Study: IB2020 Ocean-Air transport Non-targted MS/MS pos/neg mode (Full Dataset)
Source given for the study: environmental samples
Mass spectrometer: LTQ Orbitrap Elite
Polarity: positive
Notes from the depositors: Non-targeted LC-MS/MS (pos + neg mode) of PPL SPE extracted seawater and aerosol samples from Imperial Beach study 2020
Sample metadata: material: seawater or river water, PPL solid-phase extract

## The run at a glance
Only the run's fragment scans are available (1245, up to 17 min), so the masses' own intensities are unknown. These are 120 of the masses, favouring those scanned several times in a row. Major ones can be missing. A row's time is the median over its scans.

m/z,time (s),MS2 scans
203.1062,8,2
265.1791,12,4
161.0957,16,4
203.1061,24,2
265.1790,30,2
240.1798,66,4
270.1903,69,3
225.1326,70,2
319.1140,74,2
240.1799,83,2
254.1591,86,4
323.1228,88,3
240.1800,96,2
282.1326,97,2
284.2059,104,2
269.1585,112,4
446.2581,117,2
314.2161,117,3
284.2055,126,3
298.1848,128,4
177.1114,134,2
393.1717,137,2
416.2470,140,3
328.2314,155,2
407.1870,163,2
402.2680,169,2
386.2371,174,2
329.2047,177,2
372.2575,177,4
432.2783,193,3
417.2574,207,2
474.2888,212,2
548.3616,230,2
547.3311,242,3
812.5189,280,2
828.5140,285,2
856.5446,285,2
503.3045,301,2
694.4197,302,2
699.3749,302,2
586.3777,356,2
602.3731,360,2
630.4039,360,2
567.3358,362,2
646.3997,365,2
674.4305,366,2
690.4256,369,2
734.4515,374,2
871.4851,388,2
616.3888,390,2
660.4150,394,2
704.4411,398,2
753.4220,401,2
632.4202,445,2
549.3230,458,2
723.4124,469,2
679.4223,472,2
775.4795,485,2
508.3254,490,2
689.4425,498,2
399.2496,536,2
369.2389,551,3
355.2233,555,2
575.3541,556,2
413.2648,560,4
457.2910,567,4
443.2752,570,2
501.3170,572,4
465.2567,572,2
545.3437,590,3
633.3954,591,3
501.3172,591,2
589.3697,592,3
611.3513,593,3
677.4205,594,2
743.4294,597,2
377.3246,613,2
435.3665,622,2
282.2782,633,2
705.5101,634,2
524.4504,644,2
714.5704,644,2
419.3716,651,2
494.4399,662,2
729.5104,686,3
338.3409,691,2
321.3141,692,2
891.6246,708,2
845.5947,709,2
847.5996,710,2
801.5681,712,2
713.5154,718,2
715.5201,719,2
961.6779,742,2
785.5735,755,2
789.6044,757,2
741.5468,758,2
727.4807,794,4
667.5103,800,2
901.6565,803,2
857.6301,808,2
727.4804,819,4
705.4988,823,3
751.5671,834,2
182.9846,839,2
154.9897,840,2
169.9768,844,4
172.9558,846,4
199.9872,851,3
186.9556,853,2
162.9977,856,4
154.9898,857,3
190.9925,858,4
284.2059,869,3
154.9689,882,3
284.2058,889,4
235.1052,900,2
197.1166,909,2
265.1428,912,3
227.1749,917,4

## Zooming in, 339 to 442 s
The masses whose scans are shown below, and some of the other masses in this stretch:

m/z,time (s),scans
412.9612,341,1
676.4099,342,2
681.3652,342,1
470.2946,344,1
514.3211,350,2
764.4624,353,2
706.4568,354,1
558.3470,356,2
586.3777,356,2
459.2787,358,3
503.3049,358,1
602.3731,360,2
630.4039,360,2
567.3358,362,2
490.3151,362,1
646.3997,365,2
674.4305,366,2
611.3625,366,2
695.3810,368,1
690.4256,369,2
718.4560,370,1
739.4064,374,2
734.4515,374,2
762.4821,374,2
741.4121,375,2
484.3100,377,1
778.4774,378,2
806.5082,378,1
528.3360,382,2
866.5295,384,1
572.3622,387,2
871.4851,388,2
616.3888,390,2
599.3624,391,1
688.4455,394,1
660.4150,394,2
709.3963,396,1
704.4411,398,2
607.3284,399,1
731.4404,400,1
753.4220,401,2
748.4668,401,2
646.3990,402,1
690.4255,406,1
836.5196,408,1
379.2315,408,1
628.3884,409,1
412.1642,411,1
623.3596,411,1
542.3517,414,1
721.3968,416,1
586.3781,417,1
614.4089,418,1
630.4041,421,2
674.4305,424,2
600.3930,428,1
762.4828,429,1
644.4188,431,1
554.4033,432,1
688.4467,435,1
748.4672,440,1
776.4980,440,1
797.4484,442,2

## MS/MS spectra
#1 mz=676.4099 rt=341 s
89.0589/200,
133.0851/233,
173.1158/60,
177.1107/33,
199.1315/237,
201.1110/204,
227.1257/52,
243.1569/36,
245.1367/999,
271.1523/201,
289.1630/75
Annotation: C30H62NO15+; most likely C30H58O15 as [M+NH4]+. No structure assigned. This scan alone may not settle the call. Confidence 0.86.
Peak assignments:
m/z 289.1630 C14H25O6+
m/z 271.1523 C14H23O5+
m/z 245.1367 C12H21O5+
m/z 227.1257 C12H19O4+
m/z 201.1110 C10H17O4+
m/z 199.1315 C11H19O3+
m/z 173.1158 C9H17O3+
m/z 133.0851 C6H13O3+
m/z 89.0589 C4H9O2+

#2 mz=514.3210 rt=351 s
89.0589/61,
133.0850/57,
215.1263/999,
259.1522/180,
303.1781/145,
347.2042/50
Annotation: C23H48NO11+; most likely C23H44O11 as [M+NH4]+. No structure assigned. Confidence 0.88.
Structure candidates for C23H44O11 [M+NH4]+, most likely first:
O=C(O)CCCCCCCC(=O)OCCOCCOCCOCCOCCOCCOCCO (in silico), p=0.15
O=C(CCCCCCCC(=O)OCCOCCOCCOCCO)OCCOCCOCCO (in silico), p=0.07
something else, p=0.78
Peak assignments:
m/z 259.1522 C13H23O5+
m/z 215.1263 C11H19O4+
m/z 133.0850 C6H13O3+
m/z 89.0589 C4H9O2+

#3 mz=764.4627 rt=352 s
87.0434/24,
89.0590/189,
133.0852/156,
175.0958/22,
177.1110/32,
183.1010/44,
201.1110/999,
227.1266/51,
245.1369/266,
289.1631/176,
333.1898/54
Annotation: C34H70NO17+; most likely C34H66O17 as [M+NH4]+. No structure assigned. Confidence 0.83.
Structure candidates for C34H66O17 [M+NH4]+, most likely first:
O=C(O)CCCCCCC(=O)OCCOCCOCCOCCOCCOCCOCCOCCOCCOCCOCCOCCOCCO (in silico), p=0.15
something else, p=0.85
Peak assignments:
m/z 289.1631 C14H25O6+
m/z 245.1369 C12H21O5+
m/z 227.1266 C12H19O4+
m/z 201.1110 C10H17O4+
m/z 183.1010 C10H15O3+
m/z 133.0852 C6H13O3+
m/z 89.0590 C4H9O2+

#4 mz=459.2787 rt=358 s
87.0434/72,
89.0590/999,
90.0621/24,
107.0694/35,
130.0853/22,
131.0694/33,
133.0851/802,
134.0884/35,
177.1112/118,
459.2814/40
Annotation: Likely decaethylene glycol, OCCOCCOCCOCCOCCOCCOCCOCCOCCOCCO (C20H42O11, [M+H]+). Confidence 0.72. Class: Organooxygen compounds.
Structure candidates for C20H42O11 [M+H]+, most likely first:
decaethylene glycol, OCCOCCOCCOCCOCCOCCOCCOCCOCCOCCO, p=0.72
something else, p=0.28
Peak assignments:
m/z 459.2814 precursor
m/z 177.1112 C8H17O4+
m/z 133.0851 C6H13O3+
m/z 89.0590 C4H9O2+
m/z 87.0434 C4H7O2+

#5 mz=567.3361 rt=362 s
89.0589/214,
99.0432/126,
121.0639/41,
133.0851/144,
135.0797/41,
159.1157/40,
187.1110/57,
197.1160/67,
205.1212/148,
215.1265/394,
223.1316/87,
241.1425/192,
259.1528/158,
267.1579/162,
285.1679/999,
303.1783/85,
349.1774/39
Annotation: C27H51O12+; most likely C27H50O12 as [M+H]+. No structure assigned. Confidence 0.71.
Peak assignments:
m/z 303.1783 C15H27O6+
m/z 285.1679 C15H25O5+
m/z 267.1579 C15H23O4+
m/z 259.1528 C13H23O5+
m/z 241.1425 C13H21O4+
m/z 223.1316 C13H19O3+
m/z 215.1265 C11H19O4+
m/z 205.1212 C13H17O2+
m/z 197.1160 C11H17O3+
m/z 187.1110 C13H15O+
m/z 135.0797 C9H11O+
m/z 133.0851 C6H13O3+
m/z 121.0639 C8H9O+
m/z 99.0432 C5H7O2+
m/z 89.0589 C4H9O2+

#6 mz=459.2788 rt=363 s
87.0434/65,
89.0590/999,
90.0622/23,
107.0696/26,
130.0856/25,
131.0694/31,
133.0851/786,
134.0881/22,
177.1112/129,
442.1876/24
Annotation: Likely decaethylene glycol, OCCOCCOCCOCCOCCOCCOCCOCCOCCOCCO (C20H42O11, [M+H]+). Confidence 0.72.
Structure candidates for C20H42O11 [M+H]+, most likely first:
decaethylene glycol, OCCOCCOCCOCCOCCOCCOCCOCCOCCOCCO, p=0.72
something else, p=0.28
Peak assignments:
m/z 177.1112 C8H17O4+
m/z 133.0851 C6H13O3+
m/z 89.0590 C4H9O2+
m/z 87.0434 C4H7O2+

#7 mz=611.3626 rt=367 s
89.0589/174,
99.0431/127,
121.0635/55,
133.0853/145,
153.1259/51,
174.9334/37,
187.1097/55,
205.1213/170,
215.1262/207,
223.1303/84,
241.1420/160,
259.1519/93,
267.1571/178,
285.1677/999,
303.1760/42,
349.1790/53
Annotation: Fragments with one fitting formula: 133.0853 C6H13O3+, 99.0431 C5H7O2+, 89.0589 C4H9O2+. Often a marker: 89.0589 (polyethylene glycol unit); isomers are possible. Ranked ion formulas (unconfirmed): C30H51N4O9+, score 0.19. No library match.

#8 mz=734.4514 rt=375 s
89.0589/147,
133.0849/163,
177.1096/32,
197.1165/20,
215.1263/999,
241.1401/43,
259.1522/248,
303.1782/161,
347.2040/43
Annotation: C33H68NO16+; most likely C33H64O16 as [M+NH4]+. No structure assigned. Confidence 0.87.
Peak assignments:
m/z 347.2040 C17H31O7+
m/z 303.1782 C15H27O6+
m/z 259.1522 C13H23O5+
m/z 215.1263 C11H19O4+
m/z 133.0849 C6H13O3+
m/z 89.0589 C4H9O2+

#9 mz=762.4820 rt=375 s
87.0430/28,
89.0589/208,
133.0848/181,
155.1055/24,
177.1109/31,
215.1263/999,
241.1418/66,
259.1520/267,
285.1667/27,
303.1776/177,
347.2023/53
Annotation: C35H72NO16+; most likely C35H68O16 as [M+NH4]+. No structure assigned. Confidence 0.76.
Peak assignments:
m/z 303.1776 C15H27O6+
m/z 259.1520 C13H23O5+
m/z 241.1418 C13H21O4+
m/z 215.1263 C11H19O4+
m/z 133.0848 C6H13O3+
m/z 89.0589 C4H9O2+

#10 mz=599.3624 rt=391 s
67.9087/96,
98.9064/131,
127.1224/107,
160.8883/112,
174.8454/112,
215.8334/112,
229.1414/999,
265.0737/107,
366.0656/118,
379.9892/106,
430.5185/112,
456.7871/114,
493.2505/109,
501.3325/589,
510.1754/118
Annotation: Best ion formula, uncertain: C28H55O13+. This scan alone may not settle the call.

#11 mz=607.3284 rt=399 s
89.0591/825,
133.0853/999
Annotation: C27H52NaO13+; most likely C27H52O13 as [M+Na]+. No structure assigned. This ion alone may not settle the call. Confidence 0.92.
Peak assignments:
m/z 133.0853 C6H13O3+
m/z 89.0591 C4H9O2+

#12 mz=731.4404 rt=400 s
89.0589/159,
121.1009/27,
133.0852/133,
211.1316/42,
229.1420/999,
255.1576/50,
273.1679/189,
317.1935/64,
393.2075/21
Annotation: Composition C34H67O16+; not identified further. This ion alone may not settle the call. Confidence 0.93.
Peak assignments:
m/z 317.1935 C16H29O6+
m/z 273.1679 C14H25O5+
m/z 255.1576 C14H23O4+
m/z 229.1420 C12H21O4+
m/z 211.1316 C12H19O3+
m/z 133.0852 C6H13O3+
m/z 89.0589 C4H9O2+

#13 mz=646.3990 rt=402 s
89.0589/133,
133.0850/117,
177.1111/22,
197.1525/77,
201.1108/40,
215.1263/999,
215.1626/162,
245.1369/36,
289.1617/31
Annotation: C29H60NO14+; most likely C29H56O14 as [M+NH4]+. No structure assigned. Confidence 0.99.
Structure candidates for C29H56O14 [M+NH4]+, most likely first:
COC(=O)CCCCCCC(=O)OCCOCCOCCOCCOCCOCCOCCOCCOCCOCCO (in silico), p=0.08
O=C(O)CCCCCCCC(=O)OCCOCCOCCOCCOCCOCCOCCOCCOCCOCCO (in silico), p=0.04
something else, p=0.88
Peak assignments:
m/z 215.1626 C12H23O3+
m/z 215.1263 C11H19O4+
m/z 201.1108 C10H17O4+
m/z 197.1525 C12H21O2+
m/z 133.0850 C6H13O3+
m/z 89.0589 C4H9O2+

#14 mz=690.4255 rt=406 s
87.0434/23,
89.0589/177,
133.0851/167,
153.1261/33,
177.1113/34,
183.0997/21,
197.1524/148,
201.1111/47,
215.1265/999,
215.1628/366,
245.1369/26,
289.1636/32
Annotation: C31H64NO15+; most likely C31H60O15 as [M+NH4]+. No structure assigned. Confidence 0.96.
Structure candidates for C31H60O15 [M+NH4]+, most likely first:
COC(=O)CCCCCCC(=O)OCCOCCOCCOCCOCCOCCOCCOCCOCCOCCOCCO (in silico), p=0.16
something else, p=0.84
Peak assignments:
m/z 215.1628 C12H23O3+
m/z 215.1265 C11H19O4+
m/z 201.1111 C10H17O4+
m/z 197.1524 C12H21O2+
m/z 133.0851 C6H13O3+
m/z 89.0589 C4H9O2+

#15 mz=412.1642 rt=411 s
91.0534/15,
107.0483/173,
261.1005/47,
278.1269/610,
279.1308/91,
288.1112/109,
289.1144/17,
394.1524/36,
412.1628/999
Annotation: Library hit: Coelenteramide; C25H21N3O3; [M+H]+; OC(Cc1ccc(O)cc1)=Nc1ncc(-c2ccc(O)cc2)nc1Cc1ccccc1.
Peak assignments:
m/z 412.1628 precursor
m/z 394.1524 C25H20N3O2+ (loss of H2O)
m/z 288.1112 C18H14N3O+
m/z 278.1269 C17H16N3O+
m/z 261.1005 C17H13N2O+
m/z 107.0483 C7H7O+ hydroxybenzyl
m/z 91.0534 C7H7+ benzyl/tropylium

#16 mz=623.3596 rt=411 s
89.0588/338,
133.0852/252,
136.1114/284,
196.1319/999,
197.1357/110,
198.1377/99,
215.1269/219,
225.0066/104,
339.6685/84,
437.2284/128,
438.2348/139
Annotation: Best ion formula, uncertain: C35H49N4O6+. What was isolated is the M+2 isotope of that ion. Confidence 0.61.

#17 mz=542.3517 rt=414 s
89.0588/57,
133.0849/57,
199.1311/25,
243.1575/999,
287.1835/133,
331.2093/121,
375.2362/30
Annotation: C25H52NO11+; most likely C25H48O11 as [M+NH4]+. No structure assigned. Confidence 0.98.
Structure candidates for C25H48O11 [M+NH4]+, most likely first:
O=C(O)CCCCCCCCCC(=O)OCCOCCOCCOCCOCCOCCOCCO (in silico), p=0.16
something else, p=0.84
Peak assignments:
m/z 287.1835 C15H27O5+
m/z 243.1575 C13H23O4+
m/z 133.0849 C6H13O3+
m/z 89.0588 C4H9O2+

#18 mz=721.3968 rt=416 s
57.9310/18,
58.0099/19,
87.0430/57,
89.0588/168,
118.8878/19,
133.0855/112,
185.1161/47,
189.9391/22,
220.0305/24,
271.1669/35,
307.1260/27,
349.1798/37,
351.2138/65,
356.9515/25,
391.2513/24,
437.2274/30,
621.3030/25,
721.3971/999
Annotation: Fragments with one fitting formula: 133.0855 C6H13O3+, 89.0588 C4H9O2+, 87.0430 C4H7O2+. Often a marker: 133.0855 (polyethylene glycol unit), 89.0588 (polyethylene glycol unit); isomers are possible. Formula: undetermined. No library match.

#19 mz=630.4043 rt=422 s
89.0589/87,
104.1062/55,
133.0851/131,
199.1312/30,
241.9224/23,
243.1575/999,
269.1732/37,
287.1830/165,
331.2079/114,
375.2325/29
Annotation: C29H60NO13+; most likely C29H56O13 as [M+NH4]+. No structure assigned. Confidence 0.88.
Structure candidates for C29H56O13 [M+NH4]+, most likely first:
O=C(O)CCCCCCCCCC(=O)OCCOCCOCCOCCOCCOCCOCCOCCOCCO (in silico), p=0.09
O=C(CCCCCCCCCC(=O)OCCOCCOCCOCCOCCO)OCCOCCOCCOCCO (in silico), p=0.03
something else, p=0.88
Peak assignments:
m/z 331.2079 C17H31O6+
m/z 287.1830 C15H27O5+
m/z 243.1575 C13H23O4+
m/z 133.0851 C6H13O3+
m/z 89.0589 C4H9O2+

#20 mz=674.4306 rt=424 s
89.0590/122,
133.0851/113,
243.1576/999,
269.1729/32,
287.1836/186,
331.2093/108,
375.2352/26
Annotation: C31H64NO14+; most likely C31H60O14 as [M+NH4]+. No structure assigned. Confidence 0.91.
Structure candidates for C31H60O14 [M+NH4]+, most likely first:
O=C(O)CCCCCCCCCC(=O)OCCOCCOCCOCCOCCOCCOCCOCCOCCOCCO (in silico), p=0.09
O=C(CCCCCCCCCC(=O)OCCOCCOCCOCCOCCOCCO)OCCOCCOCCOCCO (in silico), p=0.03
something else, p=0.88
Peak assignments:
m/z 331.2093 C17H31O6+
m/z 287.1836 C15H27O5+
m/z 243.1576 C13H23O4+
m/z 133.0851 C6H13O3+
m/z 89.0590 C4H9O2+

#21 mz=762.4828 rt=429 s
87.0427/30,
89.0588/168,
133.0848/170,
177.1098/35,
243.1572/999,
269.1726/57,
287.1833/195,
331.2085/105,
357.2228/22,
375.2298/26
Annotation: C35H72NO16+; most likely C35H68O16 as [M+NH4]+. No structure assigned. Confidence 0.94.
Structure candidates for C35H68O16 [M+NH4]+, most likely first:
O=C(O)CCCCCCCCCC(=O)OCCOCCOCCOCCOCCOCCOCCOCCOCCOCCOCCOCCO (in silico), p=0.19
something else, p=0.81
Peak assignments:
m/z 331.2085 C17H31O6+
m/z 287.1833 C15H27O5+
m/z 269.1726 C15H25O4+
m/z 243.1572 C13H23O4+
m/z 133.0848 C6H13O3+
m/z 89.0588 C4H9O2+

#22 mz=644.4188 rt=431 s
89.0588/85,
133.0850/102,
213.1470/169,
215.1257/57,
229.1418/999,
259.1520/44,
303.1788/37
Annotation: C30H62NO13+; most likely C30H58O13 as [M+NH4]+. No structure assigned. Confidence 0.95.
Peak assignments:
m/z 259.1520 C13H23O5+
m/z 229.1418 C12H21O4+
m/z 215.1257 C11H19O4+
m/z 213.1470 C12H21O3+
m/z 133.0850 C6H13O3+
m/z 89.0588 C4H9O2+

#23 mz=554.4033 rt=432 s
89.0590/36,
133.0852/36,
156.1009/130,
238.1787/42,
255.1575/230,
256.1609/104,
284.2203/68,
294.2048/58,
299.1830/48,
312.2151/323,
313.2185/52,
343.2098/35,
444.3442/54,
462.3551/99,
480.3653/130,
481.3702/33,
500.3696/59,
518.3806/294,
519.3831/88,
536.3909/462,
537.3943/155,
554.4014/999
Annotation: Composition C31H56NO7+; not identified further. Confidence 0.91.
Peak assignments:
m/z 554.4014 precursor
m/z 536.3909 C31H54NO6+ (loss of H2O)
m/z 518.3806 C31H52NO5+ (loss of 2 H2O)
m/z 500.3696 C31H50NO4+ (loss of 3 H2O)
m/z 480.3653 C28H50NO5+ (loss of C3H6O2)
m/z 462.3551 C28H48NO4+ (loss of C3H8O3)
m/z 444.3442 C28H46NO3+
m/z 343.2098 C18H31O6+
m/z 312.2151 C17H30NO4+
m/z 299.1830 C16H27O5+
m/z 294.2048 C17H28NO3+
m/z 284.2203 C16H30NO3+
m/z 255.1575 C14H23O4+
m/z 238.1787 C14H24NO2+
m/z 156.1009 C8H14NO2+

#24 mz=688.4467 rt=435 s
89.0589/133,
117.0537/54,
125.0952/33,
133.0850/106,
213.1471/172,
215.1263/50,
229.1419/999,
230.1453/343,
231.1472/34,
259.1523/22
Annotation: C32H66NO14+; most likely C32H62O14 as [M+NH4]+. No structure assigned. Confidence 0.94.
Peak assignments:
m/z 229.1419 C12H21O4+
m/z 215.1263 C11H19O4+
m/z 213.1471 C12H21O3+
m/z 133.0850 C6H13O3+
m/z 117.0537 C5H9O3+
m/z 89.0589 C4H9O2+

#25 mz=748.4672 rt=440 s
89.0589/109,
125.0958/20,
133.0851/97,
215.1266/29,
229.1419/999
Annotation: C34H70NO16+; most likely C34H66O16 as [M+NH4]+. No structure assigned. Confidence 0.97.
Structure candidates for C34H66O16 [M+NH4]+, most likely first:
COC(=O)CCCCCCCC(=O)OCCOCCOCCOCCOCCOCCOCCOCCOCCOCCOCCOCCO (in silico), p=0.09
O=C(O)CCCCCCCCC(=O)OCCOCCOCCOCCOCCOCCOCCOCCOCCOCCOCCOCCO (in silico), p=0.03
something else, p=0.88
Peak assignments:
m/z 229.1419 C12H21O4+
m/z 133.0851 C6H13O3+
m/z 89.0589 C4H9O2+

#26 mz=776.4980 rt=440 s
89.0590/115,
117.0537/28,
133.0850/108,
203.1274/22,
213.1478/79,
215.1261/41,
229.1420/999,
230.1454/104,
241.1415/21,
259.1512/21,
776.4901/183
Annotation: Fragments with one fitting formula: 133.0850 C6H13O3+, 89.0590 C4H9O2+. Formula: undetermined. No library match.

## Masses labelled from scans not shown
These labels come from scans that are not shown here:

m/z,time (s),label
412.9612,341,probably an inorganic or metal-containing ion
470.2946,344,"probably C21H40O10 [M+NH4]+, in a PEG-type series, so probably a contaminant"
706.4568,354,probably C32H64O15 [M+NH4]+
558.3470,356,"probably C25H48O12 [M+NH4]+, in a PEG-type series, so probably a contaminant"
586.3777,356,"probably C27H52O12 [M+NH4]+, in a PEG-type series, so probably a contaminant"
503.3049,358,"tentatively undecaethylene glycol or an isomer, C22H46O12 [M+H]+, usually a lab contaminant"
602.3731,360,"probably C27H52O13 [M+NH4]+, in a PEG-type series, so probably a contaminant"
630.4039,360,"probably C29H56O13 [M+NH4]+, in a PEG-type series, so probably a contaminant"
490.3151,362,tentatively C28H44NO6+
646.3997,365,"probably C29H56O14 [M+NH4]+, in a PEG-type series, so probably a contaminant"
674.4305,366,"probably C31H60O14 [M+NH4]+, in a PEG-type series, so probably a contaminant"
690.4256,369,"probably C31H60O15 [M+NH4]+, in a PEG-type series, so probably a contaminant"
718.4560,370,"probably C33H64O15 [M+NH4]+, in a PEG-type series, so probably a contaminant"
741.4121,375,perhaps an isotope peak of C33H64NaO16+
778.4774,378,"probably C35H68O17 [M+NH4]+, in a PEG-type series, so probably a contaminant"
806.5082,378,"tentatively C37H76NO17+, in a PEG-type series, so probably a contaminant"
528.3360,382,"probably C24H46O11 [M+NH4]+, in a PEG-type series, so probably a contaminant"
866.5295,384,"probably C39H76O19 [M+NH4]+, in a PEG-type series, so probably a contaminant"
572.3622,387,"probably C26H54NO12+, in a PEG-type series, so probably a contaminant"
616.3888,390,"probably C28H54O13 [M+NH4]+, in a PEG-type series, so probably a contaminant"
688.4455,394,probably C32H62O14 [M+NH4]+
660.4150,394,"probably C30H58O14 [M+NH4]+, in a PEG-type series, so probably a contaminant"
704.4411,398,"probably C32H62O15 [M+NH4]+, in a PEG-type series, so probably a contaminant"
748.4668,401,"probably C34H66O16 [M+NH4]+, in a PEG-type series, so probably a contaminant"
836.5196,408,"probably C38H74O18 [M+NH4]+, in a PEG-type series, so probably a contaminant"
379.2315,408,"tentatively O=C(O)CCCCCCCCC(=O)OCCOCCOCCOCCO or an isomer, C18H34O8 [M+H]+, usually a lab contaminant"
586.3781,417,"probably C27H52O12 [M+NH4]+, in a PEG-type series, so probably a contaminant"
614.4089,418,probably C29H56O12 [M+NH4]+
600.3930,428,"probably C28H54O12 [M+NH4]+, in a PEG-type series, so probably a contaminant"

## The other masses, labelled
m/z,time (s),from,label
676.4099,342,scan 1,"probably C30H58O15 [M+NH4]+, in a PEG-type series, so probably a contaminant"
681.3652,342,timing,"probably [M+Na]+ of the molecule that gives 676.4099 (C30H58O15), in a PEG-type series, so probably a contaminant"
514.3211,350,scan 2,"probably C23H44O11 [M+NH4]+, in a PEG-type series, so probably a contaminant"
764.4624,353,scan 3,"probably C34H66O17 [M+NH4]+, in a PEG-type series, so probably a contaminant"
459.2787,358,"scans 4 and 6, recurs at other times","likely decaethylene glycol, C20H42O11 [M+H]+, usually a lab contaminant (perhaps background, or a peak's tail)"
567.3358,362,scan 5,probably C27H50O12 [M+H]+
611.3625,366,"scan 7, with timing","probably [M+H-H2O]+ of the molecule that gives 646.3997 (C29H56O14), in a PEG-type series, so probably a contaminant"
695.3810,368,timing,"probably [M+Na]+ of the molecule that gives 690.4256 (C31H60O15), in a PEG-type series, so probably a contaminant"
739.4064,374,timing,"probably [M+Na]+ of the molecule that gives 734.4515 (C33H64O16), in a PEG-type series, so probably a contaminant"
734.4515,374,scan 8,"probably C33H64O16 [M+NH4]+, in a PEG-type series, so probably a contaminant"
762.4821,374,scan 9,"probably C35H68O16 [M+NH4]+, in a PEG-type series, so probably a contaminant"
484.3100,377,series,"likely an ethoxylated polymer, one of a series with steps of C2H4O"
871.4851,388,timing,"probably [M+Na]+ of the molecule that gives 866.5295 (C39H76O19), in a PEG-type series, so probably a contaminant"
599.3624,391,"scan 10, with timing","probably [M+H]+ of the molecule that gives 616.3888 (C28H54O13), in a PEG-type series, so probably a contaminant"
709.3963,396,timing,"probably [M+Na]+ of the molecule that gives 704.4411 (C32H62O15), in a PEG-type series, so probably a contaminant"
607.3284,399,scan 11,probably C27H52O13 [M+Na]+
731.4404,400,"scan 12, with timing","probably [M+H]+ of the molecule that gives 748.4668 (C34H66O16), in a PEG-type series, so probably a contaminant"
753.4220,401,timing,"probably [M+Na]+ of the molecule that gives 748.4668 (C34H66O16), in a PEG-type series, so probably a contaminant"
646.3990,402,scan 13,"probably C29H56O14 [M+NH4]+, in a PEG-type series, so probably a contaminant"
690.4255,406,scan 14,"probably C31H60O15 [M+NH4]+, in a PEG-type series, so probably a contaminant"
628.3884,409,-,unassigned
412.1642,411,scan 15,"putatively Coelenteramide, C25H21N3O3 [M+H]+"
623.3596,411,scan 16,perhaps an isotope peak of C35H49N4O6+
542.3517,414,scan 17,"probably C25H48O11 [M+NH4]+, in a PEG-type series, so probably a contaminant"
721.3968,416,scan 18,unassigned
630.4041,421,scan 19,"probably C29H56O13 [M+NH4]+, in a PEG-type series, so probably a contaminant"
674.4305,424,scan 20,"probably C31H60O14 [M+NH4]+, in a PEG-type series, so probably a contaminant"
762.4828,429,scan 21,"probably C35H68O16 [M+NH4]+, in a PEG-type series, so probably a contaminant"
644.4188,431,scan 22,"probably C30H58O13 [M+NH4]+, in a PEG-type series, so probably a contaminant"
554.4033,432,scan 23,C31H56NO7+
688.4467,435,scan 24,"probably C32H62O14 [M+NH4]+, in a PEG-type series, so probably a contaminant"
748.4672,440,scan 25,probably C34H66O16 [M+NH4]+
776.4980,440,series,"likely an ethoxylated polymer, one of a series with steps of C2H4O"
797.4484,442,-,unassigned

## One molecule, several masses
- At 342 s, 2 masses probably come from one molecule, C30H58O15, in a PEG-type series, so probably a contaminant: 676.4099 [M+NH4]+ and 681.3652 [M+Na]+.
- At 365 s, 2 masses probably come from one molecule, C29H56O14, in a PEG-type series, so probably a contaminant: 646.3997 [M+NH4]+ and 611.3625 [M+H-H2O]+.
- At 369 s, 2 masses probably come from one molecule, C31H60O15, in a PEG-type series, so probably a contaminant: 690.4256 [M+NH4]+ and 695.3810 [M+Na]+.
- At 374 s, 2 masses probably come from one molecule, C33H64O16, in a PEG-type series, so probably a contaminant: 734.4515 [M+NH4]+ and 739.4064 [M+Na]+.
- At 384 s, 2 masses probably come from one molecule, C39H76O19, in a PEG-type series, so probably a contaminant: 866.5295 [M+NH4]+ and 871.4851 [M+Na]+.
- At 390 s, 2 masses probably come from one molecule, C28H54O13, in a PEG-type series, so probably a contaminant: 616.3888 [M+NH4]+ and 599.3624 [M+H]+.
- At 398 s, 2 masses probably come from one molecule, C32H62O15, in a PEG-type series, so probably a contaminant: 704.4411 [M+NH4]+ and 709.3963 [M+Na]+.
- At 401 s, 3 masses probably come from one molecule, C34H66O16, in a PEG-type series, so probably a contaminant: 748.4668 [M+NH4]+, 731.4404 [M+H]+ and 753.4220 [M+Na]+.